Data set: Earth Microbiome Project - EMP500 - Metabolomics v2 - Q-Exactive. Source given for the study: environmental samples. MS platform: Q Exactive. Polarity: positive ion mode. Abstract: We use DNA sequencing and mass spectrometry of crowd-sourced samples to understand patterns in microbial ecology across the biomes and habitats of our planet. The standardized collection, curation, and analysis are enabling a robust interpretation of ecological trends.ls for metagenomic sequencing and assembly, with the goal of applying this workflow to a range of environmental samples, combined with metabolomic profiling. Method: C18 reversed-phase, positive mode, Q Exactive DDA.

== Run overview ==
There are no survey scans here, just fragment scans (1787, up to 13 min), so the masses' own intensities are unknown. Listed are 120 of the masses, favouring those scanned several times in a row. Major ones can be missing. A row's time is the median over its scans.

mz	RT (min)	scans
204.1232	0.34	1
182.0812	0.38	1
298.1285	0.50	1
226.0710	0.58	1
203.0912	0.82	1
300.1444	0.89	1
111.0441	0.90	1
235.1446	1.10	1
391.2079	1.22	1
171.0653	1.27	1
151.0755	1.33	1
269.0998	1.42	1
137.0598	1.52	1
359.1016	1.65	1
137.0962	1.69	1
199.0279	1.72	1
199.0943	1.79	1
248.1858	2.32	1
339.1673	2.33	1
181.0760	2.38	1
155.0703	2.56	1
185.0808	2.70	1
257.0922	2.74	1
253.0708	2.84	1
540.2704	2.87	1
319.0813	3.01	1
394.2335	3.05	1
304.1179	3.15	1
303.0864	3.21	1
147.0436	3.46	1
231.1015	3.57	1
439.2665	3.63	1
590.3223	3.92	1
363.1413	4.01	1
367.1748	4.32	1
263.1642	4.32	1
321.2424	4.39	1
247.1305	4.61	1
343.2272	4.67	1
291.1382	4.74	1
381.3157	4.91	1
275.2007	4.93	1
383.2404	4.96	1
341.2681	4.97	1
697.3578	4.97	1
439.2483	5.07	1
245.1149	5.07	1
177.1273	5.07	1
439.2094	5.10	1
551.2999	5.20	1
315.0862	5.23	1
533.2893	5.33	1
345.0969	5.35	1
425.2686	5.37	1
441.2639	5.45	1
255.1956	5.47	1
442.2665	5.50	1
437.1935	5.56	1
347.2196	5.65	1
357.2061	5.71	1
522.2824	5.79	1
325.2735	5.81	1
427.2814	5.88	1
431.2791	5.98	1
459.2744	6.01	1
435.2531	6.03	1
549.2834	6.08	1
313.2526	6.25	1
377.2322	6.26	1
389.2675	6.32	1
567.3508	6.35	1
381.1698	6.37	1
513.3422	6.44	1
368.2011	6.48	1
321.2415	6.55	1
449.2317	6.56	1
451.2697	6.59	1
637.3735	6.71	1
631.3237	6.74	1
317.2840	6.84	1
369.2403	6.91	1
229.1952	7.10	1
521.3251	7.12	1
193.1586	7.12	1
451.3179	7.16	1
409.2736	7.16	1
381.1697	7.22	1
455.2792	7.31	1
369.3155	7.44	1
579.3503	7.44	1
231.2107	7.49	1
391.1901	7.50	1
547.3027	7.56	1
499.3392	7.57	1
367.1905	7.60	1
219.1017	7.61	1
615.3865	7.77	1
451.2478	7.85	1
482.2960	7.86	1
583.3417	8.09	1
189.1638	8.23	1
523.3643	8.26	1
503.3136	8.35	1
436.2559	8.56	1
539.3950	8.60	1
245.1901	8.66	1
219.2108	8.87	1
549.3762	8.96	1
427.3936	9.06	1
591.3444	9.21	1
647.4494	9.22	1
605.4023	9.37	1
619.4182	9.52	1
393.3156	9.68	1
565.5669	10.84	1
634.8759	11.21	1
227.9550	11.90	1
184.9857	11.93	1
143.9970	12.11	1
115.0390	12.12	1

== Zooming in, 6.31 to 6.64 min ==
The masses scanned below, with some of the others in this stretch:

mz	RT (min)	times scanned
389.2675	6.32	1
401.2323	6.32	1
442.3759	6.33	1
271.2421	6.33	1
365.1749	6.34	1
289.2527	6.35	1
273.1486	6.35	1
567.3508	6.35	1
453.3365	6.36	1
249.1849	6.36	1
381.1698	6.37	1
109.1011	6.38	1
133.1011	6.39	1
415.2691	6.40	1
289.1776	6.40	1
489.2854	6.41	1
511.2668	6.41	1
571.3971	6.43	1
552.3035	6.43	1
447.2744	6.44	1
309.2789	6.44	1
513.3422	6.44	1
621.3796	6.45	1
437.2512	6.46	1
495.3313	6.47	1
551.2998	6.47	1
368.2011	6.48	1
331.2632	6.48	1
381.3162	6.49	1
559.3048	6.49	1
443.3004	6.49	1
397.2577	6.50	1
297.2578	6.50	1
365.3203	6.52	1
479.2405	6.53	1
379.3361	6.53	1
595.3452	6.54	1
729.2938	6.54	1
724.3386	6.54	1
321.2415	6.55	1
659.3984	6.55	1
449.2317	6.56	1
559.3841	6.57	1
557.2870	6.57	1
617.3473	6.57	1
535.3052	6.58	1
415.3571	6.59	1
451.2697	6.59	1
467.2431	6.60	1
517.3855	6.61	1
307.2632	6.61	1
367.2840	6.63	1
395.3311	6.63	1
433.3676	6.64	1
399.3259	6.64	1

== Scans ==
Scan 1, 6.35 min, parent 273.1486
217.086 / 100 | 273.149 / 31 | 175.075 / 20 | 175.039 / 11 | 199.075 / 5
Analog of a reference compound (CCCC=CC=Cc1c(O)cc(C=CC(C)C)c(O)c1C=O); mass difference -28.0313, -C2H4. (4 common, 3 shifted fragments) Formula C17H20O3, [M+H]+. The scaffold is a hypothesis.
Peaks: 175.039 C10H7O3+ (C7H14 lost) | 175.075 C11H11O2+ (C6H10O lost) | 199.075 C13H11O2+ (C4H10O lost) | 217.086 C13H13O3+ (C4H8 lost) | 273.149 precursor

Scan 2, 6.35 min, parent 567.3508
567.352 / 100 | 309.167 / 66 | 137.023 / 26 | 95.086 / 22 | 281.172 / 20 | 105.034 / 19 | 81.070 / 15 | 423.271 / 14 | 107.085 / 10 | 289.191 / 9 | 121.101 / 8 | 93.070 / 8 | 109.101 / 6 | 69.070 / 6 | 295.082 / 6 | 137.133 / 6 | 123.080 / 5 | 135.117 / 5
Low-mass fragments fit 137.133 C10H17+, 123.080 C8H11O+, 109.101 C8H13+, 107.085 C8H11+, 95.086 C7H11+, 93.070 C7H9+, 81.070 C6H9+, 69.070 C5H9+. Formula candidates: C29H52NaO9+, score 0.17. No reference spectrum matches.

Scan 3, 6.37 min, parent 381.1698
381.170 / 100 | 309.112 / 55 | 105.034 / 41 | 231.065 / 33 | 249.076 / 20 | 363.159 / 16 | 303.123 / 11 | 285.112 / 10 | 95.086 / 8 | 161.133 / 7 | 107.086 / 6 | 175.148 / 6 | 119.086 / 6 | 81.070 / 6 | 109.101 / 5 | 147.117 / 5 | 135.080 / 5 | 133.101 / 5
The ion is C23H25O5+. (p = 1.00).
Peaks: 81.070 C6H9+ | 95.086 C7H11+ | 105.034 C7H5O+ | 107.086 C8H11+ | 109.101 C8H13+ | 119.086 C9H11+ | 135.080 C9H11O+ | 147.117 C11H15+ | 161.133 C12H17+ | 175.148 C13H19+ | 231.065 C13H11O4+ (C10H14O lost) | 249.076 C13H13O5+ (C10H12 lost) | 285.112 C17H17O4+ (C6H8O lost) | 303.123 C17H19O5+ (C6H6 lost) | 309.112 C19H17O4+ (C4H8O lost) | 363.159 C23H23O4+ (H2O lost) | 381.170 precursor

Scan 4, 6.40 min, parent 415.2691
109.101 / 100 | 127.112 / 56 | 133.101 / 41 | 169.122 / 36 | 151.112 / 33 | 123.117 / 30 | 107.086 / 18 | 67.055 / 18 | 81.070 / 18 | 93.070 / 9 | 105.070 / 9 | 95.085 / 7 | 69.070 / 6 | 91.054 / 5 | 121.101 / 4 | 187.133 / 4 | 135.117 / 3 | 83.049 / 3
Ion C22H39O7+, likely [M+H]+ of C22H38O7; structure open. (p = 0.88).
Chance of each structure for C22H38O7 [M+H]+: CCCCCC1CC(O)CC(=O)OC(CCCCC)CC(OC(C)=O)CC(=O)O1 (in silico): 0.16 | none of these: 0.84
Peaks: 67.055 C5H7+ | 69.070 C5H9+ | 81.070 C6H9+ | 91.054 C7H7+ | 93.070 C7H9+ | 95.085 C7H11+ | 105.070 C8H9+ | 107.086 C8H11+ | 109.101 C8H13+ | 123.117 C9H15+ | 127.112 C8H15O+ | 151.112 C10H15O+ | 169.122 C10H17O2+

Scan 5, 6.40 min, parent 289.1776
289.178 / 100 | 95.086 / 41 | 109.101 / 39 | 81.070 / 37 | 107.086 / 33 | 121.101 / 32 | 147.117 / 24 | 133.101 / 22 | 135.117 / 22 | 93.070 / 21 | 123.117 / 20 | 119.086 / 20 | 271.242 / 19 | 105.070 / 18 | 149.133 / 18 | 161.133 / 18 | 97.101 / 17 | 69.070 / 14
Low-mass fragments fit 161.133 C12H17+, 149.133 C11H17+, 147.117 C11H15+, 123.117 C9H15+, 119.086 C9H11+, 109.101 C8H13+, 107.086 C8H11+, 105.070 C8H9+, 97.101 C7H13+, 95.086 C7H11+, 93.070 C7H9+, 81.070 C6H9+, 69.070 C5H9+. No confident formula. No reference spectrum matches.

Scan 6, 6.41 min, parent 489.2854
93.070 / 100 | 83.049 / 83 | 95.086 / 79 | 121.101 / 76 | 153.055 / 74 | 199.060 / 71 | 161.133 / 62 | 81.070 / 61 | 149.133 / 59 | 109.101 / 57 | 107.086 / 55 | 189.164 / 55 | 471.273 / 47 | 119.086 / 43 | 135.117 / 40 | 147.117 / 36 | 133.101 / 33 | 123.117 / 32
The ion is C28H41O7+. (p = 1.00).
Peaks: 81.070 C6H9+ | 83.049 C5H7O+ | 93.070 C7H9+ | 95.086 C7H11+ | 107.086 C8H11+ | 109.101 C8H13+ | 119.086 C9H11+ | 123.117 C9H15+ | 147.117 C11H15+ | 149.133 C11H17+ | 153.055 C8H9O3+ | 161.133 C12H17+ | 189.164 C14H21+ | 199.060 C9H11O5+ | 471.273 C28H39O6+ (H2O lost)

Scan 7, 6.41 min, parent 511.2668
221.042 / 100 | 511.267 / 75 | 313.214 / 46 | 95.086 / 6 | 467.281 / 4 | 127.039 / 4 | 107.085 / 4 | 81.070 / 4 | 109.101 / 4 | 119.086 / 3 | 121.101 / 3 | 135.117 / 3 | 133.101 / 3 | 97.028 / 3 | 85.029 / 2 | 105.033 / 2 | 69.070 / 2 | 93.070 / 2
The ion is C28H40NaO7+. This ion alone may not settle the call. (p = 0.98).
Peaks: 95.086 C7H11+ | 221.042 C9H10NaO5+ | 313.214 C19H30NaO2+ (C9H10O5 lost) | 511.267 precursor

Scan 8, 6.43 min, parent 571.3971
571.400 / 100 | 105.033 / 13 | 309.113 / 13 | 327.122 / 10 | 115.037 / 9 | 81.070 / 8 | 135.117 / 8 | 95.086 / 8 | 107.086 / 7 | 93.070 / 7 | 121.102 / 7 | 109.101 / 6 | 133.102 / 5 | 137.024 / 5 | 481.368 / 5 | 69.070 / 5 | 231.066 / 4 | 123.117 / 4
Low-mass fragments fit 123.117 C9H15+, 109.101 C8H13+, 107.086 C8H11+, 95.086 C7H11+, 93.070 C7H9+, 81.070 C6H9+, 69.070 C5H9+. No confident formula. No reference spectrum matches.

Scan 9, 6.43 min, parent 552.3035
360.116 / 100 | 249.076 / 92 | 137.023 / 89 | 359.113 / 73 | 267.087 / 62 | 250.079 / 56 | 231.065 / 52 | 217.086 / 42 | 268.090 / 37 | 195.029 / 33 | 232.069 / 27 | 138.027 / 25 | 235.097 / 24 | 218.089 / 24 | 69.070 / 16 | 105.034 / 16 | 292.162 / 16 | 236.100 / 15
Low-mass fragments fit 69.070 C5H9+. No confident formula. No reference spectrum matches.

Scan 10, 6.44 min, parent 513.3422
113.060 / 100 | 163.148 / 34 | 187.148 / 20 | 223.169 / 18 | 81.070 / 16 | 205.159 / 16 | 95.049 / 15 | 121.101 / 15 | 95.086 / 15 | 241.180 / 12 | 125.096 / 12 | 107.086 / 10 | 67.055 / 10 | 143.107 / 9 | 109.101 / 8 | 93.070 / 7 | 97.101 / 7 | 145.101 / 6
The ion is C28H49O8+. (p = 0.97).
Peaks: 67.055 C5H7+ | 81.070 C6H9+ | 93.070 C7H9+ | 95.049 C6H7O+ | 95.086 C7H11+ | 97.101 C7H13+ | 107.086 C8H11+ | 109.101 C8H13+ | 113.060 C6H9O2+ | 125.096 C8H13O+ | 143.107 C8H15O2+ | 145.101 C11H13+ | 163.148 C12H19+ | 187.148 C14H19+ | 205.159 C14H21O+ | 223.169 C14H23O2+ | 241.180 C14H25O3+

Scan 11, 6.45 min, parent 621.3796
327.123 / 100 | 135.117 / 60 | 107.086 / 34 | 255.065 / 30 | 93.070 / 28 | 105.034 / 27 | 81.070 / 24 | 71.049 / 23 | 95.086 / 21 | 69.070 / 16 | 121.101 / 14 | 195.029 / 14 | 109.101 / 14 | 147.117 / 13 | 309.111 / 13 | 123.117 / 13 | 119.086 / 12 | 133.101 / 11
Ion C38H53O7+, likely [M+H]+ of C38H52O7; structure open. (p = 0.78).
Peaks: 69.070 C5H9+ | 71.049 C4H7O+ | 81.070 C6H9+ | 93.070 C7H9+ | 95.086 C7H11+ | 105.034 C7H5O+ | 107.086 C8H11+ | 109.101 C8H13+ | 119.086 C9H11+ | 123.117 C9H15+ | 147.117 C11H15+ | 195.029 C9H7O5+ | 255.065 C15H11O4+ | 309.111 C19H17O4+ | 327.123 C19H19O5+

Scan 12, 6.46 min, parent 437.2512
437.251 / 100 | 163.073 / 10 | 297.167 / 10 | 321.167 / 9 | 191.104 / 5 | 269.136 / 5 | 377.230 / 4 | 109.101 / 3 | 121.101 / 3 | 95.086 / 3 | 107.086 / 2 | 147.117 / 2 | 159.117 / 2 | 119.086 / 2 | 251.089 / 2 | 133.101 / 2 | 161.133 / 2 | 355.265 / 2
Elutes with scan 4, and together they fit one molecule, C22H38O7, as [M+H]+ there and [M+Na]+ here. So this ion is probably C22H38NaO7+.
Peaks: 95.086 C7H11+ | 107.086 C8H11+ | 109.101 C8H13+ | 119.086 C9H11+ | 147.117 C11H15+ | 159.117 C12H15+ | 161.133 C12H17+ | 163.073 C8H12NaO2+ | 191.104 C10H16NaO2+ | 251.089 C11H16NaO5+ (C11H22O2 lost) | 269.136 C12H22NaO5+ (C10H16O2 lost) | 297.167 C14H26NaO5+ (C8H12O2 lost) | 321.167 C16H26NaO5+ (C6H12O2 lost) | 377.230 C20H34NaO5+ (C2H4O2 lost) | 437.251 precursor

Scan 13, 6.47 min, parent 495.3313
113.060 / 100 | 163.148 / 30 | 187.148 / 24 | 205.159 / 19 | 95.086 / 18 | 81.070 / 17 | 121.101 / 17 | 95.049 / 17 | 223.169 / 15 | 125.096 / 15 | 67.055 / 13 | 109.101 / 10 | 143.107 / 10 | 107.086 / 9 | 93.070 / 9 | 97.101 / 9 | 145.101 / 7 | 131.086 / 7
The ion is C28H47O7+. (p = 0.91).
Peaks: 67.055 C5H7+ | 81.070 C6H9+ | 93.070 C7H9+ | 95.049 C6H7O+ | 95.086 C7H11+ | 97.101 C7H13+ | 107.086 C8H11+ | 109.101 C8H13+ | 113.060 C6H9O2+ | 125.096 C8H13O+ | 131.086 C10H11+ | 143.107 C8H15O2+ | 145.101 C11H13+ | 163.148 C12H19+ | 187.148 C14H19+ | 205.159 C14H21O+ | 223.169 C14H23O2+

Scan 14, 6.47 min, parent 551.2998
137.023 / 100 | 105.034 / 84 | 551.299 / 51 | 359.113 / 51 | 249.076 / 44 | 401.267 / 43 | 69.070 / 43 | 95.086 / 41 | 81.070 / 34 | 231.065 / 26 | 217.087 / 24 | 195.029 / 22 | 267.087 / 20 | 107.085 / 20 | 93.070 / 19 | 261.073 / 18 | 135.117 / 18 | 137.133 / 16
Tentative composition C33H43O7+. (p = 0.64).
Peaks: 69.070 C5H9+ | 81.070 C6H9+ | 93.070 C7H9+ | 95.086 C7H11+ | 105.034 C7H5O+ | 107.085 C8H11+ | 137.023 C7H5O3+ | 137.133 C10H17+ | 195.029 C9H7O5+ | 217.087 C13H13O3+ | 231.065 C13H11O4+ | 249.076 C13H13O5+ | 267.087 C13H15O6+ | 359.113 C19H19O7+ (C14H24 lost) | 551.299 precursor

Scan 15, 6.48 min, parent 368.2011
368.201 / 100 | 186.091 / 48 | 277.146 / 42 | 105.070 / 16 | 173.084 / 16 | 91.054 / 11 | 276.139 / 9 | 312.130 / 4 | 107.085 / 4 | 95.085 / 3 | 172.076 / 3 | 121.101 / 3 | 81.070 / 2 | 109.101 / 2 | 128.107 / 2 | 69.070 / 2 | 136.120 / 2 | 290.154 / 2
Formula candidates: C26H26NO+, score 0.88. If right, neutral C26H25NO, [M+H]+. Assuming C26H26NO+: assigned product ions: 276.139 C19H18NO+, 186.091 C12H12NO+, 172.076 C11H10NO+, 109.101 C8H13+, 107.085 C8H11+, 105.070 C8H9+, 95.085 C7H11+, 91.054 C7H7+, 81.070 C6H9+. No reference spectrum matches.

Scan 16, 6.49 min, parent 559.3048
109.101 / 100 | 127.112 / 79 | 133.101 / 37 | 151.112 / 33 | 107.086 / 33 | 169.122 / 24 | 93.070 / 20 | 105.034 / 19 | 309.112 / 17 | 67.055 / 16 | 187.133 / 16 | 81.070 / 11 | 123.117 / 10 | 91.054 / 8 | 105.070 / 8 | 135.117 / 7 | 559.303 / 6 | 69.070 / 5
Tentative composition C33H44NaO6+. A better scan would help confirm this. (p = 0.73).
Peaks: 67.055 C5H7+ | 69.070 C5H9+ | 81.070 C6H9+ | 91.054 C7H7+ | 93.070 C7H9+ | 105.034 C7H5O+ | 105.070 C8H9+ | 107.086 C8H11+ | 109.101 C8H13+ | 123.117 C9H15+ | 127.112 C8H15O+ | 151.112 C10H15O+ | 169.122 C10H17O2+ | 187.133 C10H19O3+ | 309.112 C19H17O4+ | 559.303 precursor

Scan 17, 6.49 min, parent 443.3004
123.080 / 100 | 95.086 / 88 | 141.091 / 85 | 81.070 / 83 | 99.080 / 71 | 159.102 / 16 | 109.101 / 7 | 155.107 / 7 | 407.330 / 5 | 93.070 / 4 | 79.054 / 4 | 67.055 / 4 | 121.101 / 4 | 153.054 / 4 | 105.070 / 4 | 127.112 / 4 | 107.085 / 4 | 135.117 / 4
The ion is C24H43O7+. (p = 0.98).
Peaks: 67.055 C5H7+ | 79.054 C6H7+ | 81.070 C6H9+ | 93.070 C7H9+ | 95.086 C7H11+ | 99.080 C6H11O+ | 105.070 C8H9+ | 109.101 C8H13+ | 123.080 C8H11O+ | 141.091 C8H13O2+ | 153.054 C8H9O3+ | 155.107 C9H15O2+ | 159.102 C8H15O3+

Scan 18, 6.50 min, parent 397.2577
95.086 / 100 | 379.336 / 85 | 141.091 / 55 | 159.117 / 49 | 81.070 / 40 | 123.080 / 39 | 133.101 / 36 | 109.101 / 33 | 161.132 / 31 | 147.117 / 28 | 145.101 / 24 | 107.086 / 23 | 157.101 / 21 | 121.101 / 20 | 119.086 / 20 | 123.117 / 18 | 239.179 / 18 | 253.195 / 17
Low-mass fragments fit 161.132 C12H17+, 159.117 C12H15+, 157.101 C12H13+, 147.117 C11H15+, 145.101 C11H13+, 141.091 C8H13O2+, 123.117 C9H15+, 123.080 C8H11O+, 119.086 C9H11+, 109.101 C8H13+, 107.086 C8H11+, 95.086 C7H11+, 81.070 C6H9+. No confident formula. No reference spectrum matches.

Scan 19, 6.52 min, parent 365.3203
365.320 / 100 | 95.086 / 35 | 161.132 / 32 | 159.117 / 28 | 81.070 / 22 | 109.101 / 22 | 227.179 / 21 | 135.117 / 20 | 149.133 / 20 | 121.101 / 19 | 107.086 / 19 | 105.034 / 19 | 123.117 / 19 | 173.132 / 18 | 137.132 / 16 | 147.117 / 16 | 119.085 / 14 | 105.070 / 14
Tentative composition C27H41+. (p = 0.88).
Peaks: 81.070 C6H9+ | 95.086 C7H11+ | 105.070 C8H9+ | 107.086 C8H11+ | 109.101 C8H13+ | 119.085 C9H11+ | 123.117 C9H15+ | 137.132 C10H17+ | 147.117 C11H15+ | 149.133 C11H17+ | 159.117 C12H15+ | 161.132 C12H17+ | 173.132 C13H17+ (C14H24 lost) | 227.179 C17H23+ (C10H18 lost) | 365.320 precursor

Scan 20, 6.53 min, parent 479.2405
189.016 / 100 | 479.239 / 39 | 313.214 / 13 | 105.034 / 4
Ion C27H36NaO6+, likely [M+Na]+ of C27H36O6; structure open. (p = 0.73).
Peaks: 105.034 C7H5O+ | 189.016 C8H6NaO4+ | 313.214 C19H30NaO2+ (C8H6O4 lost) | 479.239 precursor

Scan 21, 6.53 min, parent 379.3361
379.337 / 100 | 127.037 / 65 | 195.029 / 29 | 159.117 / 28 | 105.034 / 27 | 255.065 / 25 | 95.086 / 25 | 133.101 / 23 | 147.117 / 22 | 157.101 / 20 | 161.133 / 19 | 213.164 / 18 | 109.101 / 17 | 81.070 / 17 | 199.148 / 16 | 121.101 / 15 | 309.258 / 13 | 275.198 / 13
The ion is C28H43+. This ion alone may not settle the call. (p = 0.91).
Peaks: 81.070 C6H9+ | 95.086 C7H11+ | 109.101 C8H13+ | 147.117 C11H15+ | 157.101 C12H13+ | 159.117 C12H15+ | 161.133 C12H17+ | 199.148 C15H19+ (C13H24 lost) | 213.164 C16H21+ (C12H22 lost) | 309.258 C23H33+ (C5H10 lost) | 379.337 precursor

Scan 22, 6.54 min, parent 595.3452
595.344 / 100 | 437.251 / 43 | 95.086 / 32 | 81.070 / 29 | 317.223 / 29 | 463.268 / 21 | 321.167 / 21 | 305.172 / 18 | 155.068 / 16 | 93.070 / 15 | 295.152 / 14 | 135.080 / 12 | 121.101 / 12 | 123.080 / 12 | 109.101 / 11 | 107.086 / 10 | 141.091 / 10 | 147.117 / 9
Low-mass fragments fit 147.117 C11H15+, 141.091 C8H13O2+, 135.080 C9H11O+, 123.080 C8H11O+, 109.101 C8H13+, 107.086 C8H11+, 95.086 C7H11+, 93.070 C7H9+, 81.070 C6H9+. No confident formula. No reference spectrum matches.

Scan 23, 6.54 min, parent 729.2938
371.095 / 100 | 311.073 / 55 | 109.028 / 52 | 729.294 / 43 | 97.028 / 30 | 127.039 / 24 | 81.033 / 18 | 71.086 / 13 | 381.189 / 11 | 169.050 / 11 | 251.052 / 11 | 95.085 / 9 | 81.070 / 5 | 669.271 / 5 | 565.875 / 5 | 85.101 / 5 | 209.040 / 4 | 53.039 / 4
Ion C32H50NaO17+, likely [M+Na]+ of C32H50O17; structure open. This ion alone may not settle the call. (p = 0.91).
Peaks: 53.039 C4H5+ | 71.086 C5H11+ | 81.033 C5H5O+ | 81.070 C6H9+ | 85.101 C6H13+ | 95.085 C7H11+ | 97.028 C5H5O2+ | 109.028 C6H5O2+ | 127.039 C6H7O3+ | 169.050 C8H9O4+ | 251.052 C10H12NaO6+ | 311.073 C12H16NaO8+ | 371.095 C14H20NaO10+ | 381.189 C18H30NaO7+ | 669.271 C30H46NaO15+ (C2H4O2 lost) | 729.294 precursor

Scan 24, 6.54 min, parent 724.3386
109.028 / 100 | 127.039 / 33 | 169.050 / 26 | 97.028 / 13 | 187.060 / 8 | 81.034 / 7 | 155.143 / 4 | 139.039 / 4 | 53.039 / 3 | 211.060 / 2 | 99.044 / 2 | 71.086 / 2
Elutes with scan 23, and the two masses fit one molecule, C32H50O17, as [M+Na]+ there and [M+NH4]+ here. So this ion is probably C32H54NO17+.
Peaks: 81.034 C5H5O+ | 97.028 C5H5O2+ | 109.028 C6H5O2+ | 127.039 C6H7O3+ | 155.143 C10H19O+ | 169.050 C8H9O4+ | 187.060 C8H11O5+

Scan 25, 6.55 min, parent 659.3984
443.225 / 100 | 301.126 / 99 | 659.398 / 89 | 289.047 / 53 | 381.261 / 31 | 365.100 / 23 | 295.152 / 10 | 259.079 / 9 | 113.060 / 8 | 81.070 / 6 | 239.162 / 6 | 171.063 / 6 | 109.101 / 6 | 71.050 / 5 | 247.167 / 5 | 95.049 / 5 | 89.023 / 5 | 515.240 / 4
Low-mass fragments fit 113.060 C6H9O2+, 109.101 C8H13+, 81.070 C6H9+, 71.050 C4H7O+. Formula candidates: C32H60NaO12+, score 0.29. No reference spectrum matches.

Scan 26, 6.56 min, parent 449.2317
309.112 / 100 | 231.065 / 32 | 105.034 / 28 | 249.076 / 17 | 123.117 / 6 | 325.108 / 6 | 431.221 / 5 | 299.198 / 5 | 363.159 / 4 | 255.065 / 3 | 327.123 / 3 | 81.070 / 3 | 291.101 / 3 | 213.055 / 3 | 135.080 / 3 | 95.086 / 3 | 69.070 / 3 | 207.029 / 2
The ion is C28H33O5+. (p = 0.99).
Peaks: 105.034 C7H5O+ | 123.117 C9H15+ | 231.065 C13H11O4+ | 249.076 C13H13O5+ | 309.112 C19H17O4+ (C9H16O lost) | 325.108 C19H17O5+ (C9H16 lost) | 431.221 C28H31O4+ (H2O lost)

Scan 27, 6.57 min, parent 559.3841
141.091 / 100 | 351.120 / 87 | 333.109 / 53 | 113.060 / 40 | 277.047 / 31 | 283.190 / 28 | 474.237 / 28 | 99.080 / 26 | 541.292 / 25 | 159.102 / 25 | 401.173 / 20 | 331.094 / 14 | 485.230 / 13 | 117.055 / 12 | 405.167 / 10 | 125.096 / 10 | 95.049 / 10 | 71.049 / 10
Low-mass fragments fit 159.102 C8H15O3+, 141.091 C8H13O2+, 125.096 C8H13O+, 117.055 C5H9O3+, 113.060 C6H9O2+, 99.080 C6H11O+, 95.049 C6H7O+, 71.049 C4H7O+. No confident formula. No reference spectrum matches.

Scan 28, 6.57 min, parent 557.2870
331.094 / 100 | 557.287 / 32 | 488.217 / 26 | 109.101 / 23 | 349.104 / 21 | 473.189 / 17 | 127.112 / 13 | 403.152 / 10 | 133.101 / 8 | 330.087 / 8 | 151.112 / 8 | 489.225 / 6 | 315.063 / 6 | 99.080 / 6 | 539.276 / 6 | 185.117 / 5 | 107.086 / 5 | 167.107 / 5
Ion C33H42NaO6+, likely [M+Na]+ of C33H42O6; structure open. (p = 0.96).
Chance of each structure for C33H42O6 [M+Na]+: C=C(C)C1CCC(C)(O)C1CC1=C2OC(C(C)(C)O)CC2(CC=C(C)C)C(=O)C(=C(O)c2ccccc2)C1=O: 0.11 | none of these: 0.89
Peaks: 99.080 C6H11O+ | 107.086 C8H11+ | 109.101 C8H13+ | 127.112 C8H15O+ | 151.112 C10H15O+ | 167.107 C10H15O2+ | 185.117 C10H17O3+ | 315.063 C18H12NaO4+ | 331.094 C19H16NaO4+ | 349.104 C19H18NaO5+ | 403.152 C23H24NaO5+ (C10H18O lost) | 488.217 C28H33NaO6+• | 489.225 C28H34NaO6+ (C5H8 lost) | 539.276 C33H40NaO5+ (H2O lost) | 557.287 precursor

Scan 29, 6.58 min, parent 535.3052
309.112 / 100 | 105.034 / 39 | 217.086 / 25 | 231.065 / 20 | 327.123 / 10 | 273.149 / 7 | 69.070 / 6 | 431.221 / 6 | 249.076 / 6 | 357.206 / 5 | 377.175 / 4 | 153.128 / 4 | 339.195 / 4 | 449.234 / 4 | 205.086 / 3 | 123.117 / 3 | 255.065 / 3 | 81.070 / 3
Ion C33H43O6+, likely [M+H]+ of C33H42O6; structure open. (p = 0.79).
Peaks: 69.070 C5H9+ | 105.034 C7H5O+ | 153.128 C10H17O+ | 217.086 C13H13O3+ | 231.065 C13H11O4+ | 249.076 C13H13O5+ | 273.149 C17H21O3+ | 309.112 C19H17O4+ | 327.123 C19H19O5+ | 339.195 C22H27O3+ (C11H16O3 lost) | 357.206 C22H29O4+ (C11H14O2 lost) | 377.175 C24H25O4+ (C9H18O2 lost) | 431.221 C28H31O4+ (C5H12O2 lost)

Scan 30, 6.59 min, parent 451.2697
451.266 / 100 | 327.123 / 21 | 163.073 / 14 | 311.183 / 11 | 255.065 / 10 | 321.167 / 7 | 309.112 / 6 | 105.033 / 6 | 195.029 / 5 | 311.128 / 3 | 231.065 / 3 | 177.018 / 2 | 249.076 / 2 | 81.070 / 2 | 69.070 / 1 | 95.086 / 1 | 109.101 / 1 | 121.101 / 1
Low-mass fragments fit 109.101 C8H13+, 95.086 C7H11+, 81.070 C6H9+, 69.070 C5H9+. No confident formula. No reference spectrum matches.

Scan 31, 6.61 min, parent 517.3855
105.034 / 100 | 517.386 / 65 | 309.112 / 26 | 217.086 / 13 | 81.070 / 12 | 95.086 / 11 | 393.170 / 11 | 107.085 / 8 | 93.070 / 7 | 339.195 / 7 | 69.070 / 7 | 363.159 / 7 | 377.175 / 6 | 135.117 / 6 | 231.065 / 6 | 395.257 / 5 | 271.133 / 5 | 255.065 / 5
Low-mass fragments fit 107.085 C8H11+, 95.086 C7H11+, 93.070 C7H9+, 81.070 C6H9+, 69.070 C5H9+. No confident formula. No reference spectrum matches.

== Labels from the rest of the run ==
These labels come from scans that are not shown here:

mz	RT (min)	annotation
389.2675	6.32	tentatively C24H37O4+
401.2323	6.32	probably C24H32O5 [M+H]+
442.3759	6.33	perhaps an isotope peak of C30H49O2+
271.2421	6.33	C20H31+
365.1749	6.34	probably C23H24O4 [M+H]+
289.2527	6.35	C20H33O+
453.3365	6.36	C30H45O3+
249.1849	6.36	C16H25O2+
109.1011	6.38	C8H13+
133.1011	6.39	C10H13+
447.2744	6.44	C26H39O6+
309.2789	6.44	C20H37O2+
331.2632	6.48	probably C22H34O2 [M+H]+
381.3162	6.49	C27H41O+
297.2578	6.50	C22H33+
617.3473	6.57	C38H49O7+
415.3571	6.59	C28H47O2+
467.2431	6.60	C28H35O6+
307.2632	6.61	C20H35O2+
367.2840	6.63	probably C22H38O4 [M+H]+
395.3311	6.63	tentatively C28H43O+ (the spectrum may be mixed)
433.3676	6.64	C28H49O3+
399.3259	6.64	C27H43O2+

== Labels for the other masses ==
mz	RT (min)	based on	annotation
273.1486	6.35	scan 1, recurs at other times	probably C17H20O3 [M+H]+ (perhaps background, or a peak's tail)
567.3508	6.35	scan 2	unassigned
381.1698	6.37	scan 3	C23H25O5+
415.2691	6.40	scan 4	probably C22H38O7 [M+H]+
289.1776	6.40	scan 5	unassigned
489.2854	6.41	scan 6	C28H41O7+
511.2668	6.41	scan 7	probably C28H40NaO7+
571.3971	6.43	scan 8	unassigned
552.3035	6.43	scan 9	unassigned
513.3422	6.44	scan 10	C28H49O8+
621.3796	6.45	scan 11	probably C38H52O7 [M+H]+
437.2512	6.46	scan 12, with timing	probably [M+Na]+ of the molecule that gives 415.2691 (C22H38O7)
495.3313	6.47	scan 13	C28H47O7+
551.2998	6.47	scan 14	tentatively C33H43O7+
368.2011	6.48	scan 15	unassigned
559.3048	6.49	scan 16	tentatively C33H44NaO6+
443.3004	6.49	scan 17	C24H43O7+
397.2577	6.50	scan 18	unassigned
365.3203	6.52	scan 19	tentatively C27H41+
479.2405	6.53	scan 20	probably C27H36O6 [M+Na]+
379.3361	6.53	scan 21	probably C28H43+
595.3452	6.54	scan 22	unassigned
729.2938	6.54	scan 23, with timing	probably [M+Na]+ of the molecule that gives 724.3386 (C32H50O17)
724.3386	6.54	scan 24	probably C32H50O17 [M+NH4]+
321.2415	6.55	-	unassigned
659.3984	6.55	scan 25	unassigned
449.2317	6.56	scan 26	C28H33O5+
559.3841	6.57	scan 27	unassigned
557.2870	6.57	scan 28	probably C33H42O6 [M+Na]+
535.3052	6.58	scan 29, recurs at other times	probably C33H42O6 [M+H]+ (perhaps background, or a peak's tail)
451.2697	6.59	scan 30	unassigned
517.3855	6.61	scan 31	unassigned

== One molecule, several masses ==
- At 6.40 min, 2 masses probably come from one molecule, C22H38O7: 415.2691 [M+H]+ and 437.2512 [M+Na]+.
- At 6.54 min, 2 masses probably come from one molecule, C32H50O17: 724.3386 [M+NH4]+ and 729.2938 [M+Na]+.